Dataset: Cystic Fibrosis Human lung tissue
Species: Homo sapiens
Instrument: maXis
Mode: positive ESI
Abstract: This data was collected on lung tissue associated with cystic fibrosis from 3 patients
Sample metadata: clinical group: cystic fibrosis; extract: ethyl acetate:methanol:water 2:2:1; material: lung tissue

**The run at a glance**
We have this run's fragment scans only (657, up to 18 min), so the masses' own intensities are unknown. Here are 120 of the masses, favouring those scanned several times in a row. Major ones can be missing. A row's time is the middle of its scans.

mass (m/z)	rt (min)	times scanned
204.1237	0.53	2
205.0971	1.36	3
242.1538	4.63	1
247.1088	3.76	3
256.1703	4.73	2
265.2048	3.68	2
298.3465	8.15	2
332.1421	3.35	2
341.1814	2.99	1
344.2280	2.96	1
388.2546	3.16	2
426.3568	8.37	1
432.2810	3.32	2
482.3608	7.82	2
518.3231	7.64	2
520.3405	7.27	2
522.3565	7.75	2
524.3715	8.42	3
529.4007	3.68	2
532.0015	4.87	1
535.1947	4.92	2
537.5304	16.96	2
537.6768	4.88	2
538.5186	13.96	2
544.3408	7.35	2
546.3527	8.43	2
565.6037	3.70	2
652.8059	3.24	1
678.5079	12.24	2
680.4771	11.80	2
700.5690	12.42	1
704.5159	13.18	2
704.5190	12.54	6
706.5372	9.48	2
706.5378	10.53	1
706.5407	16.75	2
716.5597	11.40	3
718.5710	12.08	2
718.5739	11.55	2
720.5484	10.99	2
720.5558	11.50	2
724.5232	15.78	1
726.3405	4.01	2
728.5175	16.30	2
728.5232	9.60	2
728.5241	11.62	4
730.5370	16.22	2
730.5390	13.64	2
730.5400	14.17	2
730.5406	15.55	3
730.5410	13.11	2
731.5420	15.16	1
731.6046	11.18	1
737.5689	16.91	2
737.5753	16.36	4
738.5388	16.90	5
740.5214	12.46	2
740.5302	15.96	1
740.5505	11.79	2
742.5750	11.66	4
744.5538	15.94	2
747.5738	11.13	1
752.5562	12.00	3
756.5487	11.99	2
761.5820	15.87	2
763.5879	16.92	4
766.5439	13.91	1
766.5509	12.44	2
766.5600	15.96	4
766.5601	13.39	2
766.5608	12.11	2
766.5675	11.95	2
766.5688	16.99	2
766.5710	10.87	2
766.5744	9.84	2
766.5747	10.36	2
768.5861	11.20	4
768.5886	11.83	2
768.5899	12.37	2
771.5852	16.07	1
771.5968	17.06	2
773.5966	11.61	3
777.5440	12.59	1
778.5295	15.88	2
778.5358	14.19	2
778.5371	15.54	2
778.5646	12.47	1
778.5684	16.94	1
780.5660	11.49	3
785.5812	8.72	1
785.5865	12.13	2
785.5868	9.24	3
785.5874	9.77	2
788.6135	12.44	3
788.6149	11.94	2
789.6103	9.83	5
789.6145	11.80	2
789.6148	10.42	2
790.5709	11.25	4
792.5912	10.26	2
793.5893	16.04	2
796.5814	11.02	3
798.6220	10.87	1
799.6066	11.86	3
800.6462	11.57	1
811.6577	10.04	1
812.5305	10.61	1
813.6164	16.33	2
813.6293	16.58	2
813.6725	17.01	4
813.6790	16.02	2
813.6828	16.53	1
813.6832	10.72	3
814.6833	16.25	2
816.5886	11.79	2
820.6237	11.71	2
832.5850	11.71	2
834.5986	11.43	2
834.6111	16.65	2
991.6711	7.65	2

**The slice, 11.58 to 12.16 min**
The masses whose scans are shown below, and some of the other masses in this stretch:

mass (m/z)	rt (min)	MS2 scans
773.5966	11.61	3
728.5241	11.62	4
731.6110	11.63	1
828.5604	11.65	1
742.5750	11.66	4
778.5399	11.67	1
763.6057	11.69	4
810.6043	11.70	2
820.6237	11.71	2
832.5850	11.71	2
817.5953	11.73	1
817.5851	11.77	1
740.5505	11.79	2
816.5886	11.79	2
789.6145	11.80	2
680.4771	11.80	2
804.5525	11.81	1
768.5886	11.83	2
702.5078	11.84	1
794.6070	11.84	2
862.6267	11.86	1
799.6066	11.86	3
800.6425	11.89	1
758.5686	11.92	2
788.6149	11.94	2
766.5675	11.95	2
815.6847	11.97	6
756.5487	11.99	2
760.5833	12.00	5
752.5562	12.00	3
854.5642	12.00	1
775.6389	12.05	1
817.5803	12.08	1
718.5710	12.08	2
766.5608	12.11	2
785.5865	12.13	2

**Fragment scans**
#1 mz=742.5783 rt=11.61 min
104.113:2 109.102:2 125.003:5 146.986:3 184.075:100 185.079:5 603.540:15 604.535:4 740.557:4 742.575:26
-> C42H81NO7P+; most likely C42H80NO7P as [M+H]+. No structure assigned. Estimated probability 0.95.
Peak assignments:
- 742.575 = C42H81NO7P+ (precursor)
- 603.540 = C39H71O4+

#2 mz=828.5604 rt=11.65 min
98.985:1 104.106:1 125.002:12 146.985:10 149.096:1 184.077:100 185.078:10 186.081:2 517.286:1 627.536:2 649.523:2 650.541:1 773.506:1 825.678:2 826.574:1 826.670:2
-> Likely the lipid PC 40:9 (C48H78NO8P, [M+H]+). Estimated probability 0.84.
Peak assignments:
- 146.985 = C4H4O4P+

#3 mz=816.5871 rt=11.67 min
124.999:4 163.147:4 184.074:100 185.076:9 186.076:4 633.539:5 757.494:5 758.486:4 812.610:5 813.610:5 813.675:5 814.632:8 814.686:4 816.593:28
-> Tentative composition C46H84NNaO7P+. A better scan would help confirm this. Estimated probability 0.70.

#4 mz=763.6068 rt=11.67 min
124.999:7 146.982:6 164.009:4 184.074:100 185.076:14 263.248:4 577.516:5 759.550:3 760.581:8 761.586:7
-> Likely the lipid PC 34:0 (C42H84NO8P, [M+H]+). What was isolated is the M+1 isotope of that ion. Estimated probability 0.70.

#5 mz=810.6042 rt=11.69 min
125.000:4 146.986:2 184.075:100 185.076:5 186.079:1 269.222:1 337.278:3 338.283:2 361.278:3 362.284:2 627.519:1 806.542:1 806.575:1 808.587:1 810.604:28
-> Level 3: PC 38:4 | C46H84NO8P | [M+H]+. Sum composition; the individual chains are not resolved.

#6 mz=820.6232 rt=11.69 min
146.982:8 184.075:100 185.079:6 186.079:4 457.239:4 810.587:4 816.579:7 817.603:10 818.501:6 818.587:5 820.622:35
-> Likely the lipid PC O-40:6 (C48H86NO7P, [M+H]+). A better scan would help confirm this. Estimated probability 0.87.
Peak assignments:
- 820.622 = C48H87NO7P+ (precursor)
- 457.239 = C23H38O7P+

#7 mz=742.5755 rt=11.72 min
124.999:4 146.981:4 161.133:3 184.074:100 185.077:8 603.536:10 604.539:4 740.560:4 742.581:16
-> C42H81NO7P+; most likely C42H80NO7P as [M+H]+. No structure assigned. Estimated probability 0.95.
Peak assignments:
- 742.581 = C42H81NO7P+ (precursor)
- 603.536 = C39H71O4+

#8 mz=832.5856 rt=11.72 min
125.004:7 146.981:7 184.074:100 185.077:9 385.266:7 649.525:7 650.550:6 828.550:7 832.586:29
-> C48H83NO8P+; most likely C48H82NO8P as [M+H]+. No structure assigned. Estimated probability 0.97.

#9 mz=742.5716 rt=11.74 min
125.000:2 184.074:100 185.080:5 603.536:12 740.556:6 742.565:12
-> ether phosphatidylcholine; PC O-34:3; C42H80NO7P; [M+H]+.
Peak assignments:
- 603.536 = C39H71O4+

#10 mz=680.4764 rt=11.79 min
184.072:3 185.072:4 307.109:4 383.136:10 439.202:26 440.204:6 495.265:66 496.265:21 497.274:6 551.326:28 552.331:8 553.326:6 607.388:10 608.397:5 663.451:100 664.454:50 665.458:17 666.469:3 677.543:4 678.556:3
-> Tentative composition C42H67NO4P+. Estimated probability 0.86.
Peak assignments:
- 663.451 = C42H64O4P+ (loss of NH3)
- 607.388 = C38H56O4P+ (loss of C4H11N)
- 551.326 = C34H48O4P+
- 496.265 = C29H39NO4P+
- 495.265 = C30H40O4P+
- 439.202 = C26H32O4P+

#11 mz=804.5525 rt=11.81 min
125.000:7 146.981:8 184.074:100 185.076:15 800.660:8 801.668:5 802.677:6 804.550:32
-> Lipid PC 38:7 (C46H78NO8P, [M+H]+); chains and positions are not fixed. A better scan would help confirm this. Estimated probability 0.93.

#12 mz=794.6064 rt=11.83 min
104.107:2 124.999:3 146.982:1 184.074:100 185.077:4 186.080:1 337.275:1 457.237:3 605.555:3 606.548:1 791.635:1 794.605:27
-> ether phosphatidylcholine; PC O-38:5; C46H84NO7P; [M+H]+. Sum composition; the individual chains are not resolved.

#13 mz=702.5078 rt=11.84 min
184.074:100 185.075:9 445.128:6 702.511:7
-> C38H73NO8P+; most likely C38H72NO8P as [M+H]+. No structure assigned. Estimated probability 0.84.

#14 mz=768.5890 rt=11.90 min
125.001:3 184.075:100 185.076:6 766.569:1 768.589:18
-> The ion is C44H83NO7P+. Estimated probability 0.96.

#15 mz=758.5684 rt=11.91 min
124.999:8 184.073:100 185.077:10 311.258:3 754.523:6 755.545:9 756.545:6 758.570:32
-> phosphatidylcholine; PC 34:2; C42H80NO8P; [M+H]+. Only the total of carbons and double bonds is known.

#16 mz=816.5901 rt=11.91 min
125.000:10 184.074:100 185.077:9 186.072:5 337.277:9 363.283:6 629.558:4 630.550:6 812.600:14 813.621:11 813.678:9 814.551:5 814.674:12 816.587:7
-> The ion is C46H84NNaO7P+. Estimated probability 0.92. Class: Glycerophospholipids. This ion alone may not settle the call.

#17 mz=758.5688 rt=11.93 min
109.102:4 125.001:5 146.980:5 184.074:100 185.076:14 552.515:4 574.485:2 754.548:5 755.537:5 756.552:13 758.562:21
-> Lipid PC 34:2 (C42H80NO8P, [M+H]+); chains and positions are not fixed. Estimated probability 0.95.

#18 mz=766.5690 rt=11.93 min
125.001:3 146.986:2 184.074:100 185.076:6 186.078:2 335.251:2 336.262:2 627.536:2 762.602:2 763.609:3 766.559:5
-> The ion is C44H81NO7P+. Estimated probability 1.00.

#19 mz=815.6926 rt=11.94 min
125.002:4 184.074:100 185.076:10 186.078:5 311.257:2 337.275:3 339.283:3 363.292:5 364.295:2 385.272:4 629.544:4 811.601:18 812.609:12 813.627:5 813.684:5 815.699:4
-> C47H96N2O6P+; most likely C47H95N2O6P as [M+H]+. No structure assigned. A better scan would help confirm this. Estimated probability 0.76.

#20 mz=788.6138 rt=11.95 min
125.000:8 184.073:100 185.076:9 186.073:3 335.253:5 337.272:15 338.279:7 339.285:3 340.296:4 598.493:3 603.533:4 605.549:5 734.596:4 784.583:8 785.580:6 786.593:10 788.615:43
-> [M+H]+ of PC 36:1, C44H86NO8P (rule-based lipid annotation).
Peak assignments:
- 788.615 = C44H87NO8P+ (precursor)
- 338.279 = C17H41NO3P+
- 337.272 = C21H37O3+

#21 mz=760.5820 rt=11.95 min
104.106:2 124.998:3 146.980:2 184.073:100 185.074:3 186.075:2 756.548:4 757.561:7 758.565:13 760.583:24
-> [M+H]+ of PC 34:1, C42H82NO8P (rule-based lipid annotation).

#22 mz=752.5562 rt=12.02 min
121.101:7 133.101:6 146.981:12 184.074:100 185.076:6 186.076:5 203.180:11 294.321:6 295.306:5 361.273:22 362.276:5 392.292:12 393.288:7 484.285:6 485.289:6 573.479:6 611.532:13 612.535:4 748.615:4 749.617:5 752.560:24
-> Tentative composition C43H79NO7P+. A better scan would help confirm this. Estimated probability 0.79.
Peak assignments:
- 752.560 = C43H79NO7P+ (precursor)
- 484.285 = C25H43NO6P+
- 361.273 = C23H37O3+
- 203.180 = C15H23+
- 133.101 = C10H13+
- 121.101 = C9H13+

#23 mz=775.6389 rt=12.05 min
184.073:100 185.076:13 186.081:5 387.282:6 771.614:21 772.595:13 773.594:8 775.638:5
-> Likely the lipid PC O-36:1 (C44H88NO7P, [M+H]+). What was isolated is the M+1 isotope of that ion. Estimated probability 0.85.

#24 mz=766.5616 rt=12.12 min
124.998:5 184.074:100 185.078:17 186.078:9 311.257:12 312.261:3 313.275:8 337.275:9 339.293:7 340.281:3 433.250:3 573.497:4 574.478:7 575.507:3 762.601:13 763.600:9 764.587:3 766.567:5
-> Tentative composition C40H81NO10P+. A better scan would help confirm this. Estimated probability 0.69.
Peak assignments:
- 766.567 = C40H81NO10P+ (precursor)
- 339.293 = C21H39O3+
- 337.275 = C21H37O3+
- 313.275 = C19H37O3+
- 311.257 = C19H35O3+

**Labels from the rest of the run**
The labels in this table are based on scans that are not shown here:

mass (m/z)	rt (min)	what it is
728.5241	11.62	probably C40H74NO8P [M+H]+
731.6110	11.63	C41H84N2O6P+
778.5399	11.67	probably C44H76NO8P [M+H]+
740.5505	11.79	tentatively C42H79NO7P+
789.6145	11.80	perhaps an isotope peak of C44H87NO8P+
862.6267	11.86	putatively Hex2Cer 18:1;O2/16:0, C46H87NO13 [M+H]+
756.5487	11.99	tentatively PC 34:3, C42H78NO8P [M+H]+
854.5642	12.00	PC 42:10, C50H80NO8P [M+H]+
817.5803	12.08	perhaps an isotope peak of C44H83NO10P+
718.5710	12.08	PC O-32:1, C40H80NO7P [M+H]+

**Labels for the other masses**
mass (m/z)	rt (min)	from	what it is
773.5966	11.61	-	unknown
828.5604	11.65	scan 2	likely PC 40:9, C48H78NO8P [M+H]+
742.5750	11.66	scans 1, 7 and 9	PC O-34:3, C42H80NO7P [M+H]+
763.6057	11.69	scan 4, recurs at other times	perhaps an isotope peak of C42H85NO8P+ (perhaps background, or a peak's tail)
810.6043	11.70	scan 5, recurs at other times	PC 38:4, C46H84NO8P [M+H]+ (perhaps background, or a peak's tail)
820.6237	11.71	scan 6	likely PC O-40:6, C48H86NO7P [M+H]+
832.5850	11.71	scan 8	probably C48H82NO8P [M+H]+
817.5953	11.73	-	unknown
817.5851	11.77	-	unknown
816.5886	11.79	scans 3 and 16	tentatively C46H84NNaO7P+
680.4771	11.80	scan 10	tentatively C42H67NO4P+
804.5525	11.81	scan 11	likely PC 38:7, C46H78NO8P [M+H]+
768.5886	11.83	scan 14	C44H83NO7P+
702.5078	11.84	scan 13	probably C38H72NO8P [M+H]+
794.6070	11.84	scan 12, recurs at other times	PC O-38:5, C46H84NO7P [M+H]+ (perhaps background, or a peak's tail)
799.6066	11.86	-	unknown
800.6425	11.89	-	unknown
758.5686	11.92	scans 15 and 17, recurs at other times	PC 34:2, C42H80NO8P [M+H]+ (perhaps background, or a peak's tail)
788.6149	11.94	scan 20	PC 36:1, C44H86NO8P [M+H]+
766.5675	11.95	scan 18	C44H81NO7P+
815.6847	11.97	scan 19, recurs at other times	probably C47H95N2O6P [M+H]+ (perhaps background, or a peak's tail)
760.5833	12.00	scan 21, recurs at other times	PC 34:1, C42H82NO8P [M+H]+ (perhaps background, or a peak's tail)
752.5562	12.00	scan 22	tentatively C43H79NO7P+
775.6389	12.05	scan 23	perhaps an isotope peak of C44H89NO7P+
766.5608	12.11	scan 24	tentatively C40H81NO10P+
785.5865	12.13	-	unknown